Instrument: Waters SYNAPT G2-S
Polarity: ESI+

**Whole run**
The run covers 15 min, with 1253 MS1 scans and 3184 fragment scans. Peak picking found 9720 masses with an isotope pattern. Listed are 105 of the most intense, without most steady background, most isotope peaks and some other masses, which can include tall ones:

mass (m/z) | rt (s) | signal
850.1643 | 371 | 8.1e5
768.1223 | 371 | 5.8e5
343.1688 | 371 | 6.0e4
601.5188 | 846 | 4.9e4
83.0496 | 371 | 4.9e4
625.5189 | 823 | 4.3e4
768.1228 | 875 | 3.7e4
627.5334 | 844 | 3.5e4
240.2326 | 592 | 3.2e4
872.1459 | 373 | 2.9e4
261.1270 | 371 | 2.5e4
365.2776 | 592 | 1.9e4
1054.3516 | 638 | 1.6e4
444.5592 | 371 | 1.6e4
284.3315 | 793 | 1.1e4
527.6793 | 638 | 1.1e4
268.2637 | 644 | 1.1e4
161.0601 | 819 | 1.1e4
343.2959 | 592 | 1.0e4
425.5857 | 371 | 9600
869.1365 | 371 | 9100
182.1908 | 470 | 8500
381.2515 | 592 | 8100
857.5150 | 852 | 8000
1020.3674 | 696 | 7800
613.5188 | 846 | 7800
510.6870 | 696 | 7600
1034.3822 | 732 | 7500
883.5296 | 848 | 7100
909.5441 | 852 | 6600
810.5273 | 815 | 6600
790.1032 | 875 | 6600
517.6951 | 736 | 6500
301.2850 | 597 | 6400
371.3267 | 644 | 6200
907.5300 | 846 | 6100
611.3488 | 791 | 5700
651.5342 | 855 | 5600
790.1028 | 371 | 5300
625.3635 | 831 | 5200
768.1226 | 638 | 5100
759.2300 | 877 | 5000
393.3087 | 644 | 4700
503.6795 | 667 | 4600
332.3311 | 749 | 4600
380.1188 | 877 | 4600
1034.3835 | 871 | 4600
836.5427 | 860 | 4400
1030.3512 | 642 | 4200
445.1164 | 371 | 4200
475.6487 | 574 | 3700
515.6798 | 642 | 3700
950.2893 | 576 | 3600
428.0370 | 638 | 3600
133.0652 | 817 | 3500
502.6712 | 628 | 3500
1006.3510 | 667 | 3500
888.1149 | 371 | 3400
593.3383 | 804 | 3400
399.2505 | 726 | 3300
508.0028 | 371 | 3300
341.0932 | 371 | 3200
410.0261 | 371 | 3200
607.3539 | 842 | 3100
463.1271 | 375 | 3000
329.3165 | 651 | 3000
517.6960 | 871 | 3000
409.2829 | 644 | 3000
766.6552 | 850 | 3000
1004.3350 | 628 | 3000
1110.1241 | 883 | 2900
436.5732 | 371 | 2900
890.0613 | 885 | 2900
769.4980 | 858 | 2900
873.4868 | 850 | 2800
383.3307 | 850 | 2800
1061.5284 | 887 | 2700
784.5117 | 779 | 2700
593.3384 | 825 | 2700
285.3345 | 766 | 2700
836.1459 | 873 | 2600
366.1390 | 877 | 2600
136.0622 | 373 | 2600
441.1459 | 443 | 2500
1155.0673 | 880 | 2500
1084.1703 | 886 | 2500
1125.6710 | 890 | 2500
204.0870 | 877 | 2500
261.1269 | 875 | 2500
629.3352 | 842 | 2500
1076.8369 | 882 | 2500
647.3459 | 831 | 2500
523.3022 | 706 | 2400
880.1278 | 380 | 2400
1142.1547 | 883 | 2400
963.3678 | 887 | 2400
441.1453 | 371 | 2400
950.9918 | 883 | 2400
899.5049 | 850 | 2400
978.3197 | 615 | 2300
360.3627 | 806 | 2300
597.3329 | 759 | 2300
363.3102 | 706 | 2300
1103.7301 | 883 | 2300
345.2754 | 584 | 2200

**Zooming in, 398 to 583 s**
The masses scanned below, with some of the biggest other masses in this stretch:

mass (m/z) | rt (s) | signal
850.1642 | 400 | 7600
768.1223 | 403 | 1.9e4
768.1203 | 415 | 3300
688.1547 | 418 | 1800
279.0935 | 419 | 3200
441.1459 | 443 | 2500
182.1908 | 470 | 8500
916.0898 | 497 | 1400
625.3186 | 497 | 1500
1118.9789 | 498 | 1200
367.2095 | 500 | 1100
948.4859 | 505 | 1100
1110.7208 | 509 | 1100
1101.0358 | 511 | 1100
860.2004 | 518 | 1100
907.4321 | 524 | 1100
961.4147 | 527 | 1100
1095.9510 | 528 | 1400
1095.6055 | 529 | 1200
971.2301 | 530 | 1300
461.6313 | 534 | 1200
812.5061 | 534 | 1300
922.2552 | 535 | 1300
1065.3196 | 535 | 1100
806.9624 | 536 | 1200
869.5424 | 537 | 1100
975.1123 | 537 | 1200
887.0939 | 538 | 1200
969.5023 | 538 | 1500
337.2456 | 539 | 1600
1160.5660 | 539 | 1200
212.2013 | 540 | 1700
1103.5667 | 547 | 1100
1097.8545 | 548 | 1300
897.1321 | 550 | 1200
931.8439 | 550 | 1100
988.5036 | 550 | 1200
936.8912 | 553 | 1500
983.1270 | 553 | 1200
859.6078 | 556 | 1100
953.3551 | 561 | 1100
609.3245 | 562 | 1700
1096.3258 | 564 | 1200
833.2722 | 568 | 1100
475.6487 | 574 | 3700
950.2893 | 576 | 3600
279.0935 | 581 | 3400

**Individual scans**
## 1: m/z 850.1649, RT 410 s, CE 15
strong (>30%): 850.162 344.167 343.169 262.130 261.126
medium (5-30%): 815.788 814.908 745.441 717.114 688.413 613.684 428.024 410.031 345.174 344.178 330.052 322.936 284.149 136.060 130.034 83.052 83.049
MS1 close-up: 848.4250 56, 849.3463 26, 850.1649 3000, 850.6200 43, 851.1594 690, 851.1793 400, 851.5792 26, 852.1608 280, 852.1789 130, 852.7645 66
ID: Ion C26H43N7O17P3S+, likely [M+H]+ of C26H42N7O17P3S; structure open. Confidence 0.84. Class: Fatty Acyls.
Peak formulas, by exact mass: 850.162 C26H43N7O17P3S+ precursor; 83.049 C5H7O+
Chance of each structure for C26H42N7O17P3S [M+H]+: methylcrotonyl-CoA, CC=C(C)C(=O)SCCNC(=O)CCNC(=O)C(O)C(C)(C)COP(=O)(O)OP(=O)(O)OCC1OC(n2cnc3c(N)ncnc32)C(O)C1OP(=O)(O)O, p=0.15; pentenoyl-CoA, CCC=CC(=O)SCCNC(=O)CCNC(=O)C(O)C(C)(C)COP(=O)(O)OP(=O)(O)OCC1OC(n2cnc3c(N)ncnc32)C(O)C1OP(=O)(O)O, p=0.08; C=CC(C)C(=O)SCCNC(=O)CCNC(=O)C(O)C(C)(C)COP(=O)(O)OP(=O)(O)OCC1OC(n2cnc3c(N)ncnc32)C(O)C1OP(=O)(O)O, p=0.04; 3-methylcrotonyl-coa, CC(C)=CC(=O)SCCNC(=O)CCNC(=O)C(O)C(C)(C)COP(=O)(O)OP(=O)(O)OCC1OC(n2cnc3c(N)ncnc32)C(O)C1OP(=O)(O)O, p=0.04; none of these, p=0.69

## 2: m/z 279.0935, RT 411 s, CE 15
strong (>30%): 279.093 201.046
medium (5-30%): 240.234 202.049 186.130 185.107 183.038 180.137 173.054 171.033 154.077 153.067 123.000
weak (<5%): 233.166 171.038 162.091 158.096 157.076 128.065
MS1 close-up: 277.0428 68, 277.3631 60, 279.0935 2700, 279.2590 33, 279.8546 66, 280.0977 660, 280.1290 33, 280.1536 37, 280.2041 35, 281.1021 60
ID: Tentatively Triphenylphosphine oxide, O=P(c1ccccc1)(c1ccccc1)c1ccccc1 (C18H15OP, [M+H]+). Confidence 0.57. Class: Benzene and substituted derivatives. This scan alone may not settle the call.
Peak formulas, by exact mass: 279.093 C18H16OP+ precursor; 201.046 C12H10OP+ (loss of C6H6); 123.000 C6H4OP+
Chance of each structure for C18H15OP [M+H]+: Triphenylphosphine oxide, O=P(c1ccccc1)(c1ccccc1)c1ccccc1, p=0.57; none of these, p=0.43

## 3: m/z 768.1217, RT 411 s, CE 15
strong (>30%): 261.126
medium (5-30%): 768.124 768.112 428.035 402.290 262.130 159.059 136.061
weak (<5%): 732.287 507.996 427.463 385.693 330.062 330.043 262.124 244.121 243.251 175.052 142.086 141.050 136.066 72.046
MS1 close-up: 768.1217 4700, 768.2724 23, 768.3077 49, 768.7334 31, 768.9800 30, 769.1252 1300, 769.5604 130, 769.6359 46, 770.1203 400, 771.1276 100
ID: Ion C21H37N7O16P3S+, likely [M+H]+ of C21H36N7O16P3S; structure open. Confidence 0.94. Class: Purine nucleotides.
Peak formulas, by exact mass: 768.124 C21H37N7O16P3S+ precursor; 768.112 C21H37N7O16P3S+ precursor; 243.251 C13H31N4+; 159.059 C6H11N2OS+

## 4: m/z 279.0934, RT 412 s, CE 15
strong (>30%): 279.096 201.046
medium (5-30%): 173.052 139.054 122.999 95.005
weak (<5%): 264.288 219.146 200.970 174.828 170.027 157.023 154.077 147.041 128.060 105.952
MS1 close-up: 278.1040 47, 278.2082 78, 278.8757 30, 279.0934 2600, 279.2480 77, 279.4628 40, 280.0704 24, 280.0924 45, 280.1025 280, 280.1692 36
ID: Tentatively Triphenylphosphine oxide, O=P(c1ccccc1)(c1ccccc1)c1ccccc1 (C18H15OP, [M+H]+). Confidence 0.68. Class: Benzene and substituted derivatives.
Peak formulas, by exact mass: 201.046 C12H10OP+ (loss of C6H6); 122.999 C6H4OP+
Chance of each structure for C18H15OP [M+H]+: Triphenylphosphine oxide, O=P(c1ccccc1)(c1ccccc1)c1ccccc1, p=0.68; none of these, p=0.32

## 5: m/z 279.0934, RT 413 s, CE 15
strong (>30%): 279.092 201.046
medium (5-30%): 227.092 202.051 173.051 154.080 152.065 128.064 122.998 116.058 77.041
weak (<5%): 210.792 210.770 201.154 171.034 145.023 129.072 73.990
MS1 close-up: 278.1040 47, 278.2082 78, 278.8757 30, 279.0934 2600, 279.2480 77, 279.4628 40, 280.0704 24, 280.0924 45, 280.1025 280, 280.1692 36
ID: Likely Triphenylphosphine oxide, O=P(c1ccccc1)(c1ccccc1)c1ccccc1 (C18H15OP, [M+H]+). Confidence 0.88. Class: Benzene and substituted derivatives. This scan alone may not settle the call.
Peak formulas, by exact mass: 279.092 C18H16OP+ precursor; 201.046 C12H10OP+ (piece *P(=O)(c1ccccc1)c1ccccc1); 122.998 C6H4OP+
Chance of each structure for C18H15OP [M+H]+: Triphenylphosphine oxide, O=P(c1ccccc1)(c1ccccc1)c1ccccc1, p=0.88; none of these, p=0.12

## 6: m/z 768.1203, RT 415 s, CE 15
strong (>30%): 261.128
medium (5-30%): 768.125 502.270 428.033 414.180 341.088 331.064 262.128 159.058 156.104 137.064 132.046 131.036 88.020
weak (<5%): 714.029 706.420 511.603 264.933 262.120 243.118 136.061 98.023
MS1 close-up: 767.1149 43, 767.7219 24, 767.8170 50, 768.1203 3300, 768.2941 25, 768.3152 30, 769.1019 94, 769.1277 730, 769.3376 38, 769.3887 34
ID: Likely Coenzyme a, CC(C)(COP(=O)(O)OP(=O)(O)OCC1OC(n2cnc3c(N)ncnc32)C(O)C1OP(=O)(O)O)C(O)C(=O)NCCC(=O)NCCS (C21H36N7O16P3S, [M+H]+). Confidence 0.79. Class: Purine nucleotides.
Peak formulas, by exact mass: 768.125 C21H37N7O16P3S+ precursor; 132.046 C5H10NOS+ (piece *CCC(=O)NCCS)
Chance of each structure for C21H36N7O16P3S [M+H]+: Coenzyme a, CC(C)(COP(=O)(O)OP(=O)(O)OCC1OC(n2cnc3c(N)ncnc32)C(O)C1OP(=O)(O)O)C(O)C(=O)NCCC(=O)NCCS, p=0.79; CC(C)(COP(=O)(O)OP(=O)(O)OCC1OC(n2cnc3c(N)ncnc32)C(OP(=O)(O)O)C1O)C(O)C(=O)NCCC(=O)NCCS, p=0.11; CC(C)(CC(O)C(=O)NCCC(=O)NCCS)OP(=O)(O)OP(=O)(O)OCC1OC(n2cnc3c(N)ncnc32)C(O)C1OP(=O)(O)O, p=0.03; none of these, p=0.07

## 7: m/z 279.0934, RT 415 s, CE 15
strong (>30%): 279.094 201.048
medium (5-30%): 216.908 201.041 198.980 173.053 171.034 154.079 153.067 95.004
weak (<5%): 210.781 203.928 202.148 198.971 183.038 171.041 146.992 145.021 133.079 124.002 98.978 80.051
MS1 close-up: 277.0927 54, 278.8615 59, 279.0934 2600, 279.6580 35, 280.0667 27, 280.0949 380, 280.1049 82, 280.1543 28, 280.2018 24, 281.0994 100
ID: Likely Triphenylphosphine oxide, O=P(c1ccccc1)(c1ccccc1)c1ccccc1 (C18H15OP, [M+H]+). Confidence 0.79. Class: Benzene and substituted derivatives. This scan alone may not settle the call.
Peak formulas, by exact mass: 279.094 C18H16OP+ precursor; 201.048 C12H10OP+ (piece *P(=O)(c1ccccc1)c1ccccc1)
Chance of each structure for C18H15OP [M+H]+: Triphenylphosphine oxide, O=P(c1ccccc1)(c1ccccc1)c1ccccc1, p=0.79; none of these, p=0.21

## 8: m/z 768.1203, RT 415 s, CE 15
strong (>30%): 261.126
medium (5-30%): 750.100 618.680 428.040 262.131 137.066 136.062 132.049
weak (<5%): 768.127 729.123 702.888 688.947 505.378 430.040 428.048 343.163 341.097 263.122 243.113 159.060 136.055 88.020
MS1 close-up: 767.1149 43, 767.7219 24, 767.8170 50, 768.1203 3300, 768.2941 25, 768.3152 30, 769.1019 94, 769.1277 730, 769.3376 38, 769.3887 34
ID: Likely Coenzyme a, CC(C)(COP(=O)(O)OP(=O)(O)OCC1OC(n2cnc3c(N)ncnc32)C(O)C1OP(=O)(O)O)C(O)C(=O)NCCC(=O)NCCS (C21H36N7O16P3S, [M+H]+). Confidence 0.78. Class: Purine nucleotides.
Peak formulas, by exact mass: 768.127 C21H37N7O16P3S+ precursor; 750.100 C21H35N7O15P3S+ (loss of H2O); 88.020 C3H6NS+
Chance of each structure for C21H36N7O16P3S [M+H]+: Coenzyme a, CC(C)(COP(=O)(O)OP(=O)(O)OCC1OC(n2cnc3c(N)ncnc32)C(O)C1OP(=O)(O)O)C(O)C(=O)NCCC(=O)NCCS, p=0.78; CC(C)(COP(=O)(O)OP(=O)(O)OCC1OC(n2cnc3c(N)ncnc32)C(OP(=O)(O)O)C1O)C(O)C(=O)NCCC(=O)NCCS, p=0.10; CC(C)(CC(O)C(=O)NCCC(=O)NCCS)OP(=O)(O)OP(=O)(O)OCC1OC(n2cnc3c(N)ncnc32)C(O)C1OP(=O)(O)O, p=0.04; none of these, p=0.08

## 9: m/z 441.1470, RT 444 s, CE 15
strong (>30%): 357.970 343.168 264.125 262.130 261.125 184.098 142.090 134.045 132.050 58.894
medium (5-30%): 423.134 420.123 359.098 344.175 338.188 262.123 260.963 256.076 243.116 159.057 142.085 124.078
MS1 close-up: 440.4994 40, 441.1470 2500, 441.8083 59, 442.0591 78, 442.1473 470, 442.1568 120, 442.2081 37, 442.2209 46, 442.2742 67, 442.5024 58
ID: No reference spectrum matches. No confident formula. Precursor loses H2O to 423.134, H3PO4 to 343.168.

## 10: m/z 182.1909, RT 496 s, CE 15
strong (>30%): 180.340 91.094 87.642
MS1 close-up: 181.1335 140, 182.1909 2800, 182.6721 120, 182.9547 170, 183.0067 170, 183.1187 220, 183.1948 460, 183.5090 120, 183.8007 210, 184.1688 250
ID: Best ion formula, uncertain: C12H24N+. This scan alone may not settle the call. Much of the strong signal is not assigned to this ion.

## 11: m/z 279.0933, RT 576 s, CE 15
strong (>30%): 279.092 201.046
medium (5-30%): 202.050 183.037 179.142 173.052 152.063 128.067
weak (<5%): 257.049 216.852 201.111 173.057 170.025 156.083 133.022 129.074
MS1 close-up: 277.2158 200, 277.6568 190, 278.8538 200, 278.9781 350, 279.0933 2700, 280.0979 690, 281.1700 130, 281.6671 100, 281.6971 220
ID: Tentatively Triphenylphosphine oxide, O=P(c1ccccc1)(c1ccccc1)c1ccccc1 (C18H15OP, [M+H]+). Confidence 0.58. Class: Benzene and substituted derivatives. This scan alone may not settle the call.
Peak formulas, by exact mass: 279.092 C18H16OP+ precursor; 201.046 C12H10OP+ (loss of C6H6)
Chance of each structure for C18H15OP [M+H]+: Triphenylphosphine oxide, O=P(c1ccccc1)(c1ccccc1)c1ccccc1, p=0.58; none of these, p=0.42

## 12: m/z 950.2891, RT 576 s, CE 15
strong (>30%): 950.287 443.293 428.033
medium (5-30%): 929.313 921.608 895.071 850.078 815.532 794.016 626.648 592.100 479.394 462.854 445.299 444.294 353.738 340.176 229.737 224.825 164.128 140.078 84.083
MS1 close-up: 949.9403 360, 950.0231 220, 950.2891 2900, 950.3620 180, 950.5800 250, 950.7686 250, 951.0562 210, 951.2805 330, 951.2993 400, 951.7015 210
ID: Ion C33H59N7O17P3S+, likely [M+H]+ of C33H58N7O17P3S; structure open. Confidence 0.74.
Peak formulas, by exact mass: 950.287 C33H59N7O17P3S+ precursor; 164.128 C7H18NO3+
Chance of each structure for C33H58N7O17P3S [M+H]+: dodecanoyl-CoA, CCCCCCCCCCCC(=O)SCCNC(=O)CCNC(=O)C(O)C(C)(C)COP(=O)(O)OP(=O)(O)OCC1OC(n2cnc3c(N)ncnc32)C(O)C1OP(=O)(O)O, p=0.29; 3-methylundecanoyl-CoA, CCCCCCCCC(C)CC(=O)SCCNC(=O)CCNC(=O)C(O)C(C)(C)COP(=O)(O)OP(=O)(O)OCC1OC(n2cnc3c(N)ncnc32)C(O)C1OP(=O)(O)O, p=0.19; CCCCC(C)CCCCCC(=O)SCCNC(=O)CCNC(=O)C(O)C(C)(C)COP(=O)(O)OP(=O)(O)OCC1OC(n2cnc3c(N)ncnc32)C(O)C1OP(=O)(O)O, p=0.05; CCC(C)CCCCCCCC(=O)SCCNC(=O)CCNC(=O)C(O)C(C)(C)COP(=O)(O)OP(=O)(O)OCC1OC(n2cnc3c(N)ncnc32)C(O)C1OP(=O)(O)O, p=0.05; CC(C)CCCCCCCCC(=O)SCCNC(=O)CCNC(=O)C(O)C(C)(C)COP(=O)(O)OP(=O)(O)OCC1OC(n2cnc3c(N)ncnc32)C(O)C1OP(=O)(O)O, p=0.04; none of these, p=0.38

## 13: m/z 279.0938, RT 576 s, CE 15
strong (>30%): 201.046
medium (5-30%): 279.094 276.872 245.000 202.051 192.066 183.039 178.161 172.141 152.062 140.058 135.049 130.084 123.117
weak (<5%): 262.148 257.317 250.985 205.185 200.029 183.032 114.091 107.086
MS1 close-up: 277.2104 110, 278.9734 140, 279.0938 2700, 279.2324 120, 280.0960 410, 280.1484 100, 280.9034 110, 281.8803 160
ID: Tentatively Triphenylphosphine oxide, O=P(c1ccccc1)(c1ccccc1)c1ccccc1 (C18H15OP, [M+H]+). Confidence 0.62. Class: Benzene and substituted derivatives.
Peak formulas, by exact mass: 279.094 C18H16OP+ precursor; 201.046 C12H10OP+ (loss of C6H6)
Chance of each structure for C18H15OP [M+H]+: Triphenylphosphine oxide, O=P(c1ccccc1)(c1ccccc1)c1ccccc1, p=0.62; none of these, p=0.38

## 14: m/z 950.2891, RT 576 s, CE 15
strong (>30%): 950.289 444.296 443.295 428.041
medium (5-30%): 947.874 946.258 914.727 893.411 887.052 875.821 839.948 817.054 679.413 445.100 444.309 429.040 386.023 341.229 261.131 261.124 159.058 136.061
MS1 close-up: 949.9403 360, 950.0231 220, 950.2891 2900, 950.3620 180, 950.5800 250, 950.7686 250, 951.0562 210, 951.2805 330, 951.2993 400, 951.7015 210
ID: [M+H]+ of C33H58N7O17P3S; a weak lead is dodecanoyl-CoA, CCCCCCCCCCCC(=O)SCCNC(=O)CCNC(=O)C(O)C(C)(C)COP(=O)(O)OP(=O)(O)OCC1OC(n2cnc3c(N)ncnc32)C(O)C1OP(=O)(O)O or something close to it. Confidence 0.51. Class: Fatty Acyls.
Chance of each structure for C33H58N7O17P3S [M+H]+: dodecanoyl-CoA, CCCCCCCCCCCC(=O)SCCNC(=O)CCNC(=O)C(O)C(C)(C)COP(=O)(O)OP(=O)(O)OCC1OC(n2cnc3c(N)ncnc32)C(O)C1OP(=O)(O)O, p=0.38; 3-methylundecanoyl-CoA, CCCCCCCCC(C)CC(=O)SCCNC(=O)CCNC(=O)C(O)C(C)(C)COP(=O)(O)OP(=O)(O)OCC1OC(n2cnc3c(N)ncnc32)C(O)C1OP(=O)(O)O, p=0.22; CCCCCC(C)CCCCC(=O)SCCNC(=O)CCNC(=O)C(O)C(C)(C)COP(=O)(O)OP(=O)(O)OCC1OC(n2cnc3c(N)ncnc32)C(O)C1OP(=O)(O)O, p=0.03; none of these, p=0.37

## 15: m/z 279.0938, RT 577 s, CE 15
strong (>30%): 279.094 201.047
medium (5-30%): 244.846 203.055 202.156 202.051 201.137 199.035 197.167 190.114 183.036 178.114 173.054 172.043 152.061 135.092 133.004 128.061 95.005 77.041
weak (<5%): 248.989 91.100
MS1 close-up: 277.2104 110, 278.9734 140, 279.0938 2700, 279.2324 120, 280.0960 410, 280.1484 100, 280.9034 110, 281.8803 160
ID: Tentatively Triphenylphosphine oxide, O=P(c1ccccc1)(c1ccccc1)c1ccccc1 (C18H15OP, [M+H]+). Confidence 0.62. Class: Benzene and substituted derivatives.
Peak formulas, by exact mass: 279.094 C18H16OP+ precursor; 201.047 C12H10OP+ (loss of C6H6)
Chance of each structure for C18H15OP [M+H]+: Triphenylphosphine oxide, O=P(c1ccccc1)(c1ccccc1)c1ccccc1, p=0.62; none of these, p=0.38

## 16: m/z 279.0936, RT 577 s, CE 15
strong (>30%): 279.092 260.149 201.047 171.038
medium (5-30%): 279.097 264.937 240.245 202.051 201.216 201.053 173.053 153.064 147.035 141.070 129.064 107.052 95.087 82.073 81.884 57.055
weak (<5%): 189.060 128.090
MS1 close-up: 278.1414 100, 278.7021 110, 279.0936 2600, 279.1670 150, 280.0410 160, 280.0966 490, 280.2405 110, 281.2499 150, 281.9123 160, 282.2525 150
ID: Tentatively Triphenylphosphine oxide, O=P(c1ccccc1)(c1ccccc1)c1ccccc1 (C18H15OP, [M+H]+).

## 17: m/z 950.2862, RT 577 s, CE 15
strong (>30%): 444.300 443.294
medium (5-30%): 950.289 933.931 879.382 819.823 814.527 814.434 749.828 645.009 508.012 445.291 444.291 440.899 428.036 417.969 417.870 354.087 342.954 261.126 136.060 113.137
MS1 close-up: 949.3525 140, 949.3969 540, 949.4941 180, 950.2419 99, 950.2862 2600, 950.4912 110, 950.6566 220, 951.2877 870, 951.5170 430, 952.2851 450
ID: Ion C33H59N7O17P3S+, likely [M+H]+ of C33H58N7O17P3S; structure open. Confidence 0.74.
Chance of each structure for C33H58N7O17P3S [M+H]+: dodecanoyl-CoA, CCCCCCCCCCCC(=O)SCCNC(=O)CCNC(=O)C(O)C(C)(C)COP(=O)(O)OP(=O)(O)OCC1OC(n2cnc3c(N)ncnc32)C(O)C1OP(=O)(O)O, p=0.30; 3-methylundecanoyl-CoA, CCCCCCCCC(C)CC(=O)SCCNC(=O)CCNC(=O)C(O)C(C)(C)COP(=O)(O)OP(=O)(O)OCC1OC(n2cnc3c(N)ncnc32)C(O)C1OP(=O)(O)O, p=0.16; CC(C)CCCCCCCCC(=O)SCCNC(=O)CCNC(=O)C(O)C(C)(C)COP(=O)(O)OP(=O)(O)OCC1OC(n2cnc3c(N)ncnc32)C(O)C1OP(=O)(O)O, p=0.08; CCC(C)CCCCCCCC(=O)SCCNC(=O)CCNC(=O)C(O)C(C)(C)COP(=O)(O)OP(=O)(O)OCC1OC(n2cnc3c(N)ncnc32)C(O)C1OP(=O)(O)O, p=0.05; none of these, p=0.41

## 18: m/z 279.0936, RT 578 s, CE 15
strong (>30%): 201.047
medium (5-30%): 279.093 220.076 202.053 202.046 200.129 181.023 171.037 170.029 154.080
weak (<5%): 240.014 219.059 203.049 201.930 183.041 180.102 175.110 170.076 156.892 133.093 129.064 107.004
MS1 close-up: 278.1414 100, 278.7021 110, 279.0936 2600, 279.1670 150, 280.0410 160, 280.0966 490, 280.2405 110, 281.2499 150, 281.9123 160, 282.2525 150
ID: Tentatively Triphenylphosphine oxide, O=P(c1ccccc1)(c1ccccc1)c1ccccc1 (C18H15OP, [M+H]+). Confidence 0.58. Class: Benzene and substituted derivatives. This scan alone may not settle the call.
Peak formulas, by exact mass: 279.093 C18H16OP+ precursor; 201.047 C12H10OP+ (loss of C6H6)
Chance of each structure for C18H15OP [M+H]+: Triphenylphosphine oxide, O=P(c1ccccc1)(c1ccccc1)c1ccccc1, p=0.58; none of these, p=0.42

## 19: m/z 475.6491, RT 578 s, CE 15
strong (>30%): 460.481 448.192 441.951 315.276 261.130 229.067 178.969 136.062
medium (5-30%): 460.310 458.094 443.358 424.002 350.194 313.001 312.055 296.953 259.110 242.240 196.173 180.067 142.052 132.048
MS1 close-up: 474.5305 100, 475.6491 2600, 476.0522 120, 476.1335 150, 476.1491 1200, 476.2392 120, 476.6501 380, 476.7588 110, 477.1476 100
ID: Reads as multiply charged ion. Another ion of the same compound would help confirm this. Confidence 0.90.

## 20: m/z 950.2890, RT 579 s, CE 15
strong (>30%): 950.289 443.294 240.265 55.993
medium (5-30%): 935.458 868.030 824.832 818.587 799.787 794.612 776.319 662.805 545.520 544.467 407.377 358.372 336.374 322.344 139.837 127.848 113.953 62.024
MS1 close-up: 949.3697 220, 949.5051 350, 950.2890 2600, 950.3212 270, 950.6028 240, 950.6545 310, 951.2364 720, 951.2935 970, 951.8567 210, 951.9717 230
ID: Best ion formula, uncertain: C33H59N7O17P3S+.

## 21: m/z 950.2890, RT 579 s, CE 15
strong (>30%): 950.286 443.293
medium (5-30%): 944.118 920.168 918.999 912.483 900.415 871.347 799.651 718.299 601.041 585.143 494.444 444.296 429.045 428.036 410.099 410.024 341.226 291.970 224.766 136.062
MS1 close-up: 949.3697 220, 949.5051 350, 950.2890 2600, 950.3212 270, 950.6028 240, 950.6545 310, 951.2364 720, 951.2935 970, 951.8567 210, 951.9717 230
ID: Ion C33H59N7O17P3S+, likely [M+H]+ of C33H58N7O17P3S; structure open. Confidence 0.74. Class: Fatty Acyls.
Chance of each structure for C33H58N7O17P3S [M+H]+: dodecanoyl-CoA, CCCCCCCCCCCC(=O)SCCNC(=O)CCNC(=O)C(O)C(C)(C)COP(=O)(O)OP(=O)(O)OCC1OC(n2cnc3c(N)ncnc32)C(O)C1OP(=O)(O)O, p=0.37; 3-methylundecanoyl-CoA, CCCCCCCCC(C)CC(=O)SCCNC(=O)CCNC(=O)C(O)C(C)(C)COP(=O)(O)OP(=O)(O)OCC1OC(n2cnc3c(N)ncnc32)C(O)C1OP(=O)(O)O, p=0.14; CCCCCCC(C)CCCC(=O)SCCNC(=O)CCNC(=O)C(O)C(C)(C)COP(=O)(O)OP(=O)(O)OCC1OC(n2cnc3c(N)ncnc32)C(O)C1OP(=O)(O)O, p=0.05; CCCCCCCC(C)CCC(=O)SCCNC(=O)CCNC(=O)C(O)C(C)(C)COP(=O)(O)OP(=O)(O)OCC1OC(n2cnc3c(N)ncnc32)C(O)C1OP(=O)(O)O, p=0.04; none of these, p=0.40

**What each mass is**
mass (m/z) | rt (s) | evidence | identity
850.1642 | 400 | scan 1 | probably C26H42N7O17P3S [M+H]+
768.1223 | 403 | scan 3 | probably C21H36N7O16P3S [M+H]+
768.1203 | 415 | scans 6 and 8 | likely Coenzyme a, C21H36N7O16P3S [M+H]+
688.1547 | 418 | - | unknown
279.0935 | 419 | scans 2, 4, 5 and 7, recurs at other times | likely Triphenylphosphine oxide, C18H15OP [M+H]+, usually a lab contaminant (perhaps background, or a peak's tail)
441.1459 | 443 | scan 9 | unknown
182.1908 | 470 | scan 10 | tentatively C12H24N+ (the spectrum may be mixed)
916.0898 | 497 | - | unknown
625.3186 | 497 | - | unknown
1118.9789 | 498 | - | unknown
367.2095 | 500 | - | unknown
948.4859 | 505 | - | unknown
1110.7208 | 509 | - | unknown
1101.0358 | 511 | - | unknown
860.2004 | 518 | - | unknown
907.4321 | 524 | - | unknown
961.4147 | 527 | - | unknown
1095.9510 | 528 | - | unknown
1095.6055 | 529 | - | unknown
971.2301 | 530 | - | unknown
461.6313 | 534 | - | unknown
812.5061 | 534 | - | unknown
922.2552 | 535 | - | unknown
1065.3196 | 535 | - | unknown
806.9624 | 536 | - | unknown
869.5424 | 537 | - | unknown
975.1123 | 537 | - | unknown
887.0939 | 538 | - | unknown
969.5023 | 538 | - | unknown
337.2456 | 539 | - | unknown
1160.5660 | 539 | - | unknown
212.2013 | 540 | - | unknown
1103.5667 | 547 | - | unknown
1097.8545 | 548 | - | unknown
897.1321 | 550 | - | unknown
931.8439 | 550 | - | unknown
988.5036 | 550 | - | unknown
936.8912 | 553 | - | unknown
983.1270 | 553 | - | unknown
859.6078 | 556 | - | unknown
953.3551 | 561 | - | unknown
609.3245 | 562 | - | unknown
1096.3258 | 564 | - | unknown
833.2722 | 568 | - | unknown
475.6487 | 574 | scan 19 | probably a multiply charged ion
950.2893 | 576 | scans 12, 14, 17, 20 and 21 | tentatively dodecanoyl-CoA or an isomer, C33H58N7O17P3S [M+H]+
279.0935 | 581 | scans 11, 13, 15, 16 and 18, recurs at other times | tentatively Triphenylphosphine oxide, C18H15OP [M+H]+, usually a lab contaminant (perhaps background, or a peak's tail)